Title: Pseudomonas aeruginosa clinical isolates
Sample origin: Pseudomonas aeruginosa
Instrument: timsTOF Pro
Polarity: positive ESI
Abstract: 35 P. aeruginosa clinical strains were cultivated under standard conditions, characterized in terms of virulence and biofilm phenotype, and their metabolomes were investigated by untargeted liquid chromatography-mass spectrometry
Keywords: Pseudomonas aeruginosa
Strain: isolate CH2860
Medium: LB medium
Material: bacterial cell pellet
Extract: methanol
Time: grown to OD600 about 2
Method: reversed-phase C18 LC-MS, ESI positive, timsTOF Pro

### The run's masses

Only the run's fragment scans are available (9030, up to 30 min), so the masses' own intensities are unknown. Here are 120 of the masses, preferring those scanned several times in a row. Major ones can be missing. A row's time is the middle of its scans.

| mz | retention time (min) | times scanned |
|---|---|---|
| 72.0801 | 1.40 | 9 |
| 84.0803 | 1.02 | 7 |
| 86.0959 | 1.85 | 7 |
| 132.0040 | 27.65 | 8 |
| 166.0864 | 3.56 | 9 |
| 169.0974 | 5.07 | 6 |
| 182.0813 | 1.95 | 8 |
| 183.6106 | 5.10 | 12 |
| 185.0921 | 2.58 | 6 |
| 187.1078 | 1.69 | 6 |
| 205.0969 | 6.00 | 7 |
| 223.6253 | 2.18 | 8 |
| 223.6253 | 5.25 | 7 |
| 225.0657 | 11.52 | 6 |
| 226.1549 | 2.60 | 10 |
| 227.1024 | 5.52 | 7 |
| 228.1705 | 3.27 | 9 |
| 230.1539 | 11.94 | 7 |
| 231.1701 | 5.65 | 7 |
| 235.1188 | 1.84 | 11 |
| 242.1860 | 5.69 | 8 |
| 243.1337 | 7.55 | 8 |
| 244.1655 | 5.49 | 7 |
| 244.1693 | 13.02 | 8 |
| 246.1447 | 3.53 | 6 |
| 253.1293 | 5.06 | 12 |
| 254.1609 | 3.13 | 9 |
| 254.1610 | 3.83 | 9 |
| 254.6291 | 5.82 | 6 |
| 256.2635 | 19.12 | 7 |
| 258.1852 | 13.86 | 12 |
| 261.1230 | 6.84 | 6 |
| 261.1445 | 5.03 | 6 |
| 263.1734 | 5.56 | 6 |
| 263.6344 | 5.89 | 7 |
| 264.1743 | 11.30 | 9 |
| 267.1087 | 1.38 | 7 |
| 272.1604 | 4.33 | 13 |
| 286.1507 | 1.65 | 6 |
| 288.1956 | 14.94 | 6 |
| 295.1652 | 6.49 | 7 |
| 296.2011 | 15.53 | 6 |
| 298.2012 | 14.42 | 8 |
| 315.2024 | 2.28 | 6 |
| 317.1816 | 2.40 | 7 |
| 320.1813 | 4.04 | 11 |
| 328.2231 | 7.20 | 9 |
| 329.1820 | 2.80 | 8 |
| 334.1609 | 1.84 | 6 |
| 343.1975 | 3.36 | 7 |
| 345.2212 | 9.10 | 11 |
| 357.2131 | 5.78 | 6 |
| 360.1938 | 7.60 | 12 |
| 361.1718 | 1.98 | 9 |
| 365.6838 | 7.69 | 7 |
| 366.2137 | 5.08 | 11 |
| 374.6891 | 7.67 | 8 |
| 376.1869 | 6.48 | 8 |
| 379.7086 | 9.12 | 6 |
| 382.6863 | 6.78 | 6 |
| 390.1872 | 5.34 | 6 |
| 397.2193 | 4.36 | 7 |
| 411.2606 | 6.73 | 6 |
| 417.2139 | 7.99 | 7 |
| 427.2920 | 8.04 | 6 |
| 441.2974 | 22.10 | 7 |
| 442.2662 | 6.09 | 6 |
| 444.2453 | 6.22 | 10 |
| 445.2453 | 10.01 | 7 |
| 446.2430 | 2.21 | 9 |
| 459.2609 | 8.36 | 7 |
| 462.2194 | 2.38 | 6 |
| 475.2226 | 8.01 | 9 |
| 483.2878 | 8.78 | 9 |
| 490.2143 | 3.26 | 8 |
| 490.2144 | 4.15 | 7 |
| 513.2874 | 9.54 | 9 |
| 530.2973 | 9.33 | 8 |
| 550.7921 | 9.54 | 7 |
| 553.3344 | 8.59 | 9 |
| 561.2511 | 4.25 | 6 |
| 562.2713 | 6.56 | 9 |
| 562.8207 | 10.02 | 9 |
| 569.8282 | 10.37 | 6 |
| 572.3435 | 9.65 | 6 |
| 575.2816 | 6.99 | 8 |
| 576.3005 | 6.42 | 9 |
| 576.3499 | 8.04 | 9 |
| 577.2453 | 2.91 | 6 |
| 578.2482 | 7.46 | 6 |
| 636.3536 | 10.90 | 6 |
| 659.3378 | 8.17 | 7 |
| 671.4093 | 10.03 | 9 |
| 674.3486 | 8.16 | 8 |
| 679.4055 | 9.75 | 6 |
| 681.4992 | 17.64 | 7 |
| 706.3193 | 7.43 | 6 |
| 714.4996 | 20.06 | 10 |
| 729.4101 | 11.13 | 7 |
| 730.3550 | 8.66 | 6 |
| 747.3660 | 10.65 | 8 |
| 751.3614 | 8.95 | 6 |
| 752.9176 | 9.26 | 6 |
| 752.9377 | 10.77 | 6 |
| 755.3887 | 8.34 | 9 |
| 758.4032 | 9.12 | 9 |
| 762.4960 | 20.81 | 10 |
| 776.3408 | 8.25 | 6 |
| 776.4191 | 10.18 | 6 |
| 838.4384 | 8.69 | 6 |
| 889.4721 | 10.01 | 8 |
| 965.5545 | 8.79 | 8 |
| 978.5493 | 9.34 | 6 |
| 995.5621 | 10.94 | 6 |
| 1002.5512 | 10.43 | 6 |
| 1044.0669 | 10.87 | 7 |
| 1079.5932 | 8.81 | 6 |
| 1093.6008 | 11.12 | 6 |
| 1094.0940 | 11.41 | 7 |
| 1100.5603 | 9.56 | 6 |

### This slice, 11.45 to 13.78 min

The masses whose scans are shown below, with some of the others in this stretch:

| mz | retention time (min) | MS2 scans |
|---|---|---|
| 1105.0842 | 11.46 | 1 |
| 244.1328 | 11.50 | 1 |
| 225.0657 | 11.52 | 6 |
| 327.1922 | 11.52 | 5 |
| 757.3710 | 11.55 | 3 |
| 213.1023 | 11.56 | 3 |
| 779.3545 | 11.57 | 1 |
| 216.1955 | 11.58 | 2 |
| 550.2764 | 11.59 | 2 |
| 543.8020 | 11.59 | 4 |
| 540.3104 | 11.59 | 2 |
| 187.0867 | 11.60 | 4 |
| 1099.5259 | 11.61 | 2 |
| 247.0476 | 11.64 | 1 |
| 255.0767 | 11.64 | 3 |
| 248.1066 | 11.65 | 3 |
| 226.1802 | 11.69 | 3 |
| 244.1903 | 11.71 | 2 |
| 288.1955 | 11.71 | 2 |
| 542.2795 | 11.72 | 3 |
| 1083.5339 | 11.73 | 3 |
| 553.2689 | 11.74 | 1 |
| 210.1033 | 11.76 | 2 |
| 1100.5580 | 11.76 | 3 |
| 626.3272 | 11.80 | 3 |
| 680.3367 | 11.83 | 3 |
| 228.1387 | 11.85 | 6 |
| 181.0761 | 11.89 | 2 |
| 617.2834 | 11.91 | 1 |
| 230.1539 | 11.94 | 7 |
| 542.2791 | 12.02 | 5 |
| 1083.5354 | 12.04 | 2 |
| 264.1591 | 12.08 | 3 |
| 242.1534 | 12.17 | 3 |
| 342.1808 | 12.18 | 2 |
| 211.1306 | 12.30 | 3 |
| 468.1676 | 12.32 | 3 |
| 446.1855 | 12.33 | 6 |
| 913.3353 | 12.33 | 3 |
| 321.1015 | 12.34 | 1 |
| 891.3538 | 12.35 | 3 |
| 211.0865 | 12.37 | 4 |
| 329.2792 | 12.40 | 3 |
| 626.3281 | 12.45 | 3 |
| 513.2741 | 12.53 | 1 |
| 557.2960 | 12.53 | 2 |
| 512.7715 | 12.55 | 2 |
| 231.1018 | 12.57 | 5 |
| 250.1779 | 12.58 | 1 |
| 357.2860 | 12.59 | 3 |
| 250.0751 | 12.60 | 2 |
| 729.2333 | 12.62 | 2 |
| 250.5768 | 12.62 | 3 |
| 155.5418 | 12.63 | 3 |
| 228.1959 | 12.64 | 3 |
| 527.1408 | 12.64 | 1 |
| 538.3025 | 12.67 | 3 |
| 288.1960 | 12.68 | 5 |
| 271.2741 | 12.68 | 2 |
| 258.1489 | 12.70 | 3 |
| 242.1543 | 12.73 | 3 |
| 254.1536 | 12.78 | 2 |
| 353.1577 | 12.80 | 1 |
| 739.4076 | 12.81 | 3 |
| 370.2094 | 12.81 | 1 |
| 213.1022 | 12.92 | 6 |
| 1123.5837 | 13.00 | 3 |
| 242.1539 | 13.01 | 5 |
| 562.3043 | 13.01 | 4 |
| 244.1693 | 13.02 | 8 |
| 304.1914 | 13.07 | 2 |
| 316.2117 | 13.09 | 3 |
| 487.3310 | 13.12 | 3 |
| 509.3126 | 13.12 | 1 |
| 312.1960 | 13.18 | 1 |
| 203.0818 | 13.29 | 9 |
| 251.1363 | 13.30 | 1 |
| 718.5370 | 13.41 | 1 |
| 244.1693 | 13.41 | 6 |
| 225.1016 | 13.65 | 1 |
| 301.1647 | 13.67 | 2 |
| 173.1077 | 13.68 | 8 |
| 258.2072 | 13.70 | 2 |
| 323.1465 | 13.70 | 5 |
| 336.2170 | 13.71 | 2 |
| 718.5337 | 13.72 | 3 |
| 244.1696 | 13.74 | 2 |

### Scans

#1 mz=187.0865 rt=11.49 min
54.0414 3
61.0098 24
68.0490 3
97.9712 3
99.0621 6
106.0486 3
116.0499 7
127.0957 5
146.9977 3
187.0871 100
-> Tentative composition C11H11N2O+. This scan alone may not settle the call.

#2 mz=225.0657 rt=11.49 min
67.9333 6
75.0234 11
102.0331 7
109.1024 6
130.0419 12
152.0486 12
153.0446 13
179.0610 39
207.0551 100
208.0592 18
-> Neutral losses: H2O to 207.0551, CH2O2 to 179.0610. Assigned product ions: 207.0551 C13H7N2O+, 179.0610 C12H7N2+. [M+H]+ of C13H8N2O2, probably phenazine-1-carboxylic acid, O=C(O)c1cccc2nc3ccccc3nc12. Likely class: Diazanaphthalenes.
Possible structures for C13H8N2O2 [M+H]+ (probability): phenazine-1-carboxylic acid, O=C(O)c1cccc2nc3ccccc3nc12, p=0.88; something else, p=0.12

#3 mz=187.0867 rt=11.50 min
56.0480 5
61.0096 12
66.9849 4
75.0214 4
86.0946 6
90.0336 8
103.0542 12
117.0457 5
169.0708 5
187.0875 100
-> Tentative composition C11H11N2O+. This scan alone may not settle the call.

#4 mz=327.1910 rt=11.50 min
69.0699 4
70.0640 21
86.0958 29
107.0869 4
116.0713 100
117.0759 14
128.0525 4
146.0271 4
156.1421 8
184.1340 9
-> Likely formula C16H26N2O5 ([M+H]+, ion C16H27N2O5+). Likely class: Carboxylic acids and derivatives. This scan alone may not settle the call.

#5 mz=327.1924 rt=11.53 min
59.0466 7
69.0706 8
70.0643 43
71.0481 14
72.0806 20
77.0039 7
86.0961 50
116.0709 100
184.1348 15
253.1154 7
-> Likely formula C16H26N2O5 ([M+H]+, ion C16H27N2O5+). Likely class: Carboxylic acids and derivatives. This scan alone may not settle the call.

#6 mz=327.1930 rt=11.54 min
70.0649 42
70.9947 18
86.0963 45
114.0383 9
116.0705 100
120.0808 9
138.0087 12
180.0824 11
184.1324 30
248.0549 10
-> Likely formula C16H26N2O5 ([M+H]+, ion C16H27N2O5+). This scan alone may not settle the call.

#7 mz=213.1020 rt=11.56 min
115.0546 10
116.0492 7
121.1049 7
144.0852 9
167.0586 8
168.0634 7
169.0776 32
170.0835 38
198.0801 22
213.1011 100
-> Composition C13H13N2O+; not identified further. This scan alone may not settle the call.

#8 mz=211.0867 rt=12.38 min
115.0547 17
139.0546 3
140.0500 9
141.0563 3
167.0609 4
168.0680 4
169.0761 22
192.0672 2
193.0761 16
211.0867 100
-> Composition C13H11N2O+; not identified further.

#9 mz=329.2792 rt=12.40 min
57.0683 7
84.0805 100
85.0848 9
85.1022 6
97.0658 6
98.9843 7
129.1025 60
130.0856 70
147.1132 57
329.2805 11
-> Assigned product ions: 130.0856 C6H12NO2+, 129.1025 C6H13N2O+, 84.0805 C5H10N+. Formula C18H36N2O3, ion [M+H]+. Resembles Lys-C12:0 (CCCCCCCCCCCC(=O)NC(CCCCN)C(=O)O) but not peak for peak; possibly an isomer. Chain isomers are possible. Belongs to Organic acids and derivatives > Carboxylic acids and derivatives.

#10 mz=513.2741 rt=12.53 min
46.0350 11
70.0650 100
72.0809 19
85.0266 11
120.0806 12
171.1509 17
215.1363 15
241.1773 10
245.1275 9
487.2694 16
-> Fragments with one fitting formula: 120.0806 C8H10N+, 72.0809 C4H10N+, 70.0650 C4H8N+. Often a marker: 70.0650 (proline immonium); isomers are possible. No confident formula. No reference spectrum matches.

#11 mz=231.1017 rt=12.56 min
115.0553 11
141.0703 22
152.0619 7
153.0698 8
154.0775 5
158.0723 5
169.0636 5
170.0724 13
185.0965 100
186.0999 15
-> Peaks explained: 185.0965 C13H13O+, 153.0698 C12H9+, 141.0703 C11H9+. Likely formula C14H14O3 ([M+H]+, ion C14H15O3+). Likely class: Naphthalenes.

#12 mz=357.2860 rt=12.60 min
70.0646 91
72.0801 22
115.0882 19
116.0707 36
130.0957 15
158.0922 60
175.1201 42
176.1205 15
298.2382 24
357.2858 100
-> Formula C18H36N4O3, ion [M+H]+. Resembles Arg-C12:0 (CCCCCCCCCCCC(=O)NC(CCCNC(=N)N)C(=O)O) but not peak for peak; possibly an isomer. Chain isomers are possible. Class: Organic acids and derivatives > Carboxylic acids and derivatives.

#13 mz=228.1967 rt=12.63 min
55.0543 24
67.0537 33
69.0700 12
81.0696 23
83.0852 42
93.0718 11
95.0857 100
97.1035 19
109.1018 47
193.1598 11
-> Composition C13H26NO2+; not identified further.

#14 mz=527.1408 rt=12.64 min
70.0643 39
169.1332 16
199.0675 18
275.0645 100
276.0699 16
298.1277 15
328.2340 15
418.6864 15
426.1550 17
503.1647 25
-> No confident formula. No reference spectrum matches.

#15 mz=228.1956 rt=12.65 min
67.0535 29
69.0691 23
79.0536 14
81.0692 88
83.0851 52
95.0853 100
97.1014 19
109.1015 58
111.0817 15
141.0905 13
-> Assigned ions: 109.1015 C8H13+, 95.0853 C7H11+, 83.0851 C6H11+, 81.0692 C6H9+. Composition C13H26NO2+; not identified further.

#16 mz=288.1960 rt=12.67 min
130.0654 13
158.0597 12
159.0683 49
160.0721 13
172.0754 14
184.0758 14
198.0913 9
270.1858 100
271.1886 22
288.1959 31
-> Composition C18H26NO2+; not identified further. Likely class: Quinolines and derivatives.

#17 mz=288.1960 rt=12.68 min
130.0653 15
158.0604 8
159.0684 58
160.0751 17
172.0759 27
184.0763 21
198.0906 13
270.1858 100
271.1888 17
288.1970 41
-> Composition C18H26NO2+; not identified further. Likely class: Quinolines and derivatives.

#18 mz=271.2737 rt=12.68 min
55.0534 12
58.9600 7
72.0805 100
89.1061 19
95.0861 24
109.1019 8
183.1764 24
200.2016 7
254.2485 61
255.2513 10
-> Neutral losses: NH3 to 254.2485. Likely formula C16H34N2O ([M+H]+, ion C16H35N2O+). This scan alone may not settle the call.
Possible structures for C16H34N2O [M+H]+ (probability): putrescine-C12:0, CCCCCCCCCCCC(=O)NCCCCN, p=0.29; something else, p=0.71

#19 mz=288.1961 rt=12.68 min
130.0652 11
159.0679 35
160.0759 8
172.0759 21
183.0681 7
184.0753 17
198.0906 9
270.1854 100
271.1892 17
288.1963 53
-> Composition C18H26NO2+; not identified further. Likely class: Quinolines and derivatives.

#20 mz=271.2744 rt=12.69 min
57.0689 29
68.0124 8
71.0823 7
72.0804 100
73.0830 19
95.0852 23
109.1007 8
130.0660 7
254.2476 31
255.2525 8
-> Likely formula C16H34N2O ([M+H]+, ion C16H35N2O+).

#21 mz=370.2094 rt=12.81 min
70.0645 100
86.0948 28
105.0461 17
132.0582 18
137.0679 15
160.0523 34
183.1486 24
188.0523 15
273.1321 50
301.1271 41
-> Fragments with one fitting formula: 70.0645 C4H8N+. Often a marker: 70.0645 (proline immonium); isomers are possible. No confident formula. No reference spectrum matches.

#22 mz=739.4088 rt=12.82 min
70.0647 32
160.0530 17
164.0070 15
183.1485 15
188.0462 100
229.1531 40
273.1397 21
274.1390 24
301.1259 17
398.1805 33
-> Formula C41H51FN8O4 ([M+H]+), rings plus double bonds: 20. No structure assigned.

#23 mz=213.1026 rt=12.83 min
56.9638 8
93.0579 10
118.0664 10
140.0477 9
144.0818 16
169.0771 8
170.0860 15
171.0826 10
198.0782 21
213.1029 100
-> Likely formula C13H12N2O ([M+H]+, ion C13H13N2O+).
Possible structures for C13H12N2O [M+H]+ (probability): Harmine, COc1ccc2c(c1)[nH]c1c(C)nccc12, p=0.39; 6-Methoxyharman, COc1ccc2[nH]c3c(C)nccc3c2c1, p=0.09; something else, p=0.52

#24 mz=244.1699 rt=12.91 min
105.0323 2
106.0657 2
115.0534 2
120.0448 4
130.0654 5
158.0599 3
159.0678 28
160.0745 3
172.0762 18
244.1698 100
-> Peaks explained: 172.0762 C11H10NO+, 158.0599 C10H8NO+, 130.0654 C9H8N+, 120.0448 C7H6NO+, 115.0534 C9H7+, 106.0657 C7H8N+. HHQ, CCCCCCCc1cc(=O)c2ccccc2[nH]1; C16H21NO, [M+H]+. No standard was run. Likely class: Quinolines and derivatives.
Possible structures for C16H21NO [M+H]+ (probability): HHQ, CCCCCCCc1cc(=O)c2ccccc2[nH]1, p=0.93; something else, p=0.07

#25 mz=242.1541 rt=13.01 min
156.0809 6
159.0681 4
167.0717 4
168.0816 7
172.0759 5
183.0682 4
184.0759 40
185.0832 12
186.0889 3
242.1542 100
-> Level 4: C16H20NO+.

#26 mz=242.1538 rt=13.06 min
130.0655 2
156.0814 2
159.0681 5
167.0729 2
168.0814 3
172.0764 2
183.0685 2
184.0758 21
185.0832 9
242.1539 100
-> The ion is best explained as C16H20NO+.

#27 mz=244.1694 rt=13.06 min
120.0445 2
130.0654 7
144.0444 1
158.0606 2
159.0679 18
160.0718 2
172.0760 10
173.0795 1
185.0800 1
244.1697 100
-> HHQ, CCCCCCCc1cc(=O)c2ccccc2[nH]1; C16H21NO, [M+H]+. No standard was run. Likely class: Quinolines and derivatives.
Possible structures for C16H21NO [M+H]+ (probability): HHQ, CCCCCCCc1cc(=O)c2ccccc2[nH]1, p=0.97; something else, p=0.03

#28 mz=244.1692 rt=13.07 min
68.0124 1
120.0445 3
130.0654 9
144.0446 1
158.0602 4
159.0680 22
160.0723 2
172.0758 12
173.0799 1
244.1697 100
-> HHQ, CCCCCCCc1cc(=O)c2ccccc2[nH]1; C16H21NO, [M+H]+. No standard was run. Likely class: Quinolines and derivatives.
Possible structures for C16H21NO [M+H]+ (probability): HHQ, CCCCCCCc1cc(=O)c2ccccc2[nH]1, p=0.97; something else, p=0.03

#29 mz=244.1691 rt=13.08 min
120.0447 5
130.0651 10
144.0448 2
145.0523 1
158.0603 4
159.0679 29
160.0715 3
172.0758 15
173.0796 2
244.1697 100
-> Assigned ions: 172.0758 C11H10NO+, 130.0651 C9H8N+. Putatively HHQ (C16H21NO, [M+H]+): CCCCCCCc1cc(=O)c2ccccc2[nH]1 Isomers are not excluded. Compound class: Organoheterocyclic compounds > Quinolines and derivatives.

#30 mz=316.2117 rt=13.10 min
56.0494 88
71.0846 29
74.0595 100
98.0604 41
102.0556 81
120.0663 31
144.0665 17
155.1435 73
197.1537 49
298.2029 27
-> Fragment formulas: 155.1435 C10H19O+, 102.0556 C4H8NO2+, 74.0595 C3H8NO+, 56.0494 C3H6N+. Level 3: C16H29NO5 | [M+H]+ | CCCCCCCCCC(=O)CC(=O)NC(CCO)C(=O)O or isomer

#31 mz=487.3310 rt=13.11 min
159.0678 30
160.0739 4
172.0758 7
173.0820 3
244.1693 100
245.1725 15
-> Assigned product ions: 244.1693 C16H22NO+, 172.0758 C11H10NO+. Composition C32H43N2O2+; not identified further. Likely class: Quinolines and derivatives.

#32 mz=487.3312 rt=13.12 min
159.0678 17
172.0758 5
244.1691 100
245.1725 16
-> Composition C32H43N2O2+; not identified further. Likely class: Quinolines and derivatives.

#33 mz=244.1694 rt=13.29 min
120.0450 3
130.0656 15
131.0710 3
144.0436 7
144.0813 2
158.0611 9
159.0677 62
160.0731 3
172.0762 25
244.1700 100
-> Fragment formulas: 172.0762 C11H10NO+, 158.0611 C10H8NO+, 144.0436 C9H6NO+, 130.0656 C9H8N+. HHQ, CCCCCCCc1cc(=O)c2ccccc2[nH]1; C16H21NO, [M+H]+. No standard was run. Likely class: Quinolines and derivatives.
Possible structures for C16H21NO [M+H]+ (probability): HHQ, CCCCCCCc1cc(=O)c2ccccc2[nH]1, p=0.95; something else, p=0.05

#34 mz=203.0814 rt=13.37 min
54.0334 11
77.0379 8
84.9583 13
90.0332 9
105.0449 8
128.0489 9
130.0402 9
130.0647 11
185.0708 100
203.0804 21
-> Losses: H2O (water) to 185.0708. Marker ions: 77.0379 phenyl. [M+H]+ of C11H10N2O2. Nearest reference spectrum Vasicinone, O=c1c2ccccc2nc2n1CCC2O; the fit is partial, so an isomer is as likely. Belongs to Organoheterocyclic compounds > Diazanaphthalenes.

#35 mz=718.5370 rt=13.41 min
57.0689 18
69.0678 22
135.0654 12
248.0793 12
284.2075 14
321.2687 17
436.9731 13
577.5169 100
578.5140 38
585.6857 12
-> Level 3: PE 34:1 | C39H76NO8P | [M+H]+.

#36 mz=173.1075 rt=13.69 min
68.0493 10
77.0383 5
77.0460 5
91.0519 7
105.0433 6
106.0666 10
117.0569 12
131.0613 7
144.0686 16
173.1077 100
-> Fragment formulas: 131.0613 C8H7N2+, 68.0493 C4H6N+. Composition C11H13N2+; not identified further.

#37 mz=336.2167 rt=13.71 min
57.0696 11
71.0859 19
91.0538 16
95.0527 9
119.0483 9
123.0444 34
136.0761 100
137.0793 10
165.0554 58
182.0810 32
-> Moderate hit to C10:0 N-Acyl Tyrosine, CCCCCCCCCC(=O)NC(Cc1ccc(O)cc1)C(=O)O; C19H29NO4 as [M+H]+. The formula is firmer than the structure. Belongs to Carboxylic acids and derivatives.

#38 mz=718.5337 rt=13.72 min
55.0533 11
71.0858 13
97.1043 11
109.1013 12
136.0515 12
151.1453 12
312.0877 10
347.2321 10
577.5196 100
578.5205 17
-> Peaks explained: 577.5196 C37H69O4+, 71.0858 C5H11+. [M+H]+ of PE 34:1, C39H76NO8P (rule-based lipid annotation). Sum composition; the individual chains are not resolved.

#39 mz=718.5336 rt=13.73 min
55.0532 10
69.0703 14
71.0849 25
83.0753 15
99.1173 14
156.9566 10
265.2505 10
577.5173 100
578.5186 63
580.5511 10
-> PE 34:1, C39H76NO8P, [M+H]+; phosphatidylethanolamine by its class-specific fragments. Sum composition; the individual chains are not resolved.

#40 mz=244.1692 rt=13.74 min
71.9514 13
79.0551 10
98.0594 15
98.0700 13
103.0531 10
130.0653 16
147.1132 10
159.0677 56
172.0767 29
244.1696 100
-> Assigned ions: 172.0767 C11H10NO+, 130.0653 C9H8N+, 98.0594 C5H8NO+, 79.0551 C6H7+. Likely formula C16H21NO ([M+H]+, ion C16H22NO+). Likely class: Quinolines and derivatives.
Possible structures for C16H21NO [M+H]+ (probability): HHQ, CCCCCCCc1cc(=O)c2ccccc2[nH]1, p=0.25; 2-(5-methylhexyl)-1H-quinolin-4-one, CC(C)CCCCc1cc(=O)c2ccccc2[nH]1, p=0.21; something else, p=0.54

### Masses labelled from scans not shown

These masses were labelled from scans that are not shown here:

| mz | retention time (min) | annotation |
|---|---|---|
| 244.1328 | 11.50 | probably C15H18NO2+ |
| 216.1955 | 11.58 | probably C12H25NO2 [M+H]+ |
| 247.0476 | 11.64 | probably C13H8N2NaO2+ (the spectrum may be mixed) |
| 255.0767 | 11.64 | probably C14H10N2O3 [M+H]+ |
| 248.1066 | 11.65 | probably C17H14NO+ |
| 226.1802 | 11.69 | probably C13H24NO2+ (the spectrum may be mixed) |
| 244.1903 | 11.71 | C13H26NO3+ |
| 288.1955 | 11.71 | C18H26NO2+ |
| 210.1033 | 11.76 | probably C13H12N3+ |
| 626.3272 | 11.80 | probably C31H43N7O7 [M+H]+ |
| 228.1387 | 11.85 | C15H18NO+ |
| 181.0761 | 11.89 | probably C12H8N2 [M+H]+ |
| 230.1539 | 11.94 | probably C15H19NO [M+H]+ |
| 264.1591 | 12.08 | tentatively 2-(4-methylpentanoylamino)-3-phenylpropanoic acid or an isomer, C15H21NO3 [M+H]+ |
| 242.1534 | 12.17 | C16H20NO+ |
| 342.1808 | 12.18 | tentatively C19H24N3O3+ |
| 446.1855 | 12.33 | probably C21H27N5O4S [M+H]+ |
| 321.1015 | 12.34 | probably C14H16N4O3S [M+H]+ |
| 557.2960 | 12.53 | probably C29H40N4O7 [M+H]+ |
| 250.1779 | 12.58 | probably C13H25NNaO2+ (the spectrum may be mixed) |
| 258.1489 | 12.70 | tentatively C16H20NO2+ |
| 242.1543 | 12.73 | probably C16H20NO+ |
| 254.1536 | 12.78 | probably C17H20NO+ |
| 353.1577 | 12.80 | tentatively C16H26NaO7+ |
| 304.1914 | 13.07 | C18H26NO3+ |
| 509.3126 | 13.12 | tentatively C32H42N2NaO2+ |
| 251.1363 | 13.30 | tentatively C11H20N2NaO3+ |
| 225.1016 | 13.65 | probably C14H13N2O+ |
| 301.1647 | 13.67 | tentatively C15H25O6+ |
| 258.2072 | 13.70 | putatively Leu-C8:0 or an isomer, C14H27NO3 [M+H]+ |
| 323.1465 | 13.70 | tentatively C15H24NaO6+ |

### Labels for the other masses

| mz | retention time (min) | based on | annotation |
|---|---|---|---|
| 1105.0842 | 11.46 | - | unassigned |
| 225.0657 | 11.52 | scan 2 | likely phenazine-1-carboxylic acid, C13H8N2O2 [M+H]+ |
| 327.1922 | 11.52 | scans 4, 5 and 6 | probably C16H26N2O5 [M+H]+ |
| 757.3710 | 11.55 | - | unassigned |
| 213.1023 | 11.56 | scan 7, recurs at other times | probably C13H13N2O+ (perhaps background, or a peak's tail) |
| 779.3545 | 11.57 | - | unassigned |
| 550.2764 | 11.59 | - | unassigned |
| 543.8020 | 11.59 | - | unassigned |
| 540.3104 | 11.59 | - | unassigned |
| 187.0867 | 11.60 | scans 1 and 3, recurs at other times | tentatively C11H11N2O+ (perhaps background, or a peak's tail) |
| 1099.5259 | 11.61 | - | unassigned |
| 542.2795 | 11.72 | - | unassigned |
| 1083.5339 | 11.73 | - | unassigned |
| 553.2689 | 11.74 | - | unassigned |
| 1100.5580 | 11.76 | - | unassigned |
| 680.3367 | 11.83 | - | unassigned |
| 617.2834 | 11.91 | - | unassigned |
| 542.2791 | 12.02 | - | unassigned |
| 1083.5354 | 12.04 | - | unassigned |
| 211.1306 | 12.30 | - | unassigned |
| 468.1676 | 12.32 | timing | probably [M+Na]+ of the molecule that gives 446.1855 (C21H27N5O4S) |
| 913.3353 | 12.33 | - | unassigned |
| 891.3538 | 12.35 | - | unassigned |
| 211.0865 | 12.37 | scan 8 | C13H11N2O+ |
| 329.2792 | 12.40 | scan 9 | tentatively Lys-C12:0 or an isomer, C18H36N2O3 [M+H]+ |
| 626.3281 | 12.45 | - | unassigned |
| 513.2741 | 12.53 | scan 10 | unassigned |
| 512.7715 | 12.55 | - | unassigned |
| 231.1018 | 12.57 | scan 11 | probably C14H14O3 [M+H]+ |
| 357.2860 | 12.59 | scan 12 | tentatively Arg-C12:0 or an isomer, C18H36N4O3 [M+H]+ |
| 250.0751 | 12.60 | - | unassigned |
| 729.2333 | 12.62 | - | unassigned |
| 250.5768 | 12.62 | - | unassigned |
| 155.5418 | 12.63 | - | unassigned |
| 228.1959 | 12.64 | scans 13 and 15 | C13H26NO2+ |
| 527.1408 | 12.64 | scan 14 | unassigned |
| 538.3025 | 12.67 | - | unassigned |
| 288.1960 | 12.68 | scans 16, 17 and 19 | C18H26NO2+ |
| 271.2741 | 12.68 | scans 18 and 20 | probably C16H34N2O [M+H]+ |
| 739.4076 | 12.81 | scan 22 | probably C41H51FN8O4 [M+H]+ |
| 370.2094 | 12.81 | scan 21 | unassigned |
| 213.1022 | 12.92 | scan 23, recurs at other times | probably C13H12N2O [M+H]+ (perhaps background, or a peak's tail) |
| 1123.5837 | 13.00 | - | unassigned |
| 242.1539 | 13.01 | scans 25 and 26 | C16H20NO+ |
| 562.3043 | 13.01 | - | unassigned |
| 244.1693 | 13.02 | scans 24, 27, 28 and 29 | HHQ, C16H21NO [M+H]+ |
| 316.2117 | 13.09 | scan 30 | tentatively CCCCCCCCCC(=O)CC(=O)NC(CCO)C(=O)O or an isomer, C16H29NO5 [M+H]+ |
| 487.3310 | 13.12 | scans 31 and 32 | C32H43N2O2+ |
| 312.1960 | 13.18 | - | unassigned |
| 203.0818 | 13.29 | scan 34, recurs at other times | tentatively Vasicinone or an isomer, C11H10N2O2 [M+H]+ (perhaps background, or a peak's tail) |
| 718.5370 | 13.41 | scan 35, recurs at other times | PE 34:1, C39H76NO8P [M+H]+ (perhaps background, or a peak's tail) |
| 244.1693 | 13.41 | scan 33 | HHQ, C16H21NO [M+H]+ |
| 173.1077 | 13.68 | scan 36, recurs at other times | C11H13N2+ (perhaps background, or a peak's tail) |
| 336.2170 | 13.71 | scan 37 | tentatively C10:0 N-Acyl Tyrosine or an isomer, C19H29NO4 [M+H]+ |
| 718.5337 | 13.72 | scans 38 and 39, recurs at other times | PE 34:1, C39H76NO8P [M+H]+ (perhaps background, or a peak's tail) |
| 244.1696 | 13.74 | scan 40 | probably C16H21NO [M+H]+ |

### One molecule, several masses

- At 12.33 min, 2 masses probably come from one molecule, C21H27N5O4S: 446.1855 [M+H]+ and 468.1676 [M+Na]+.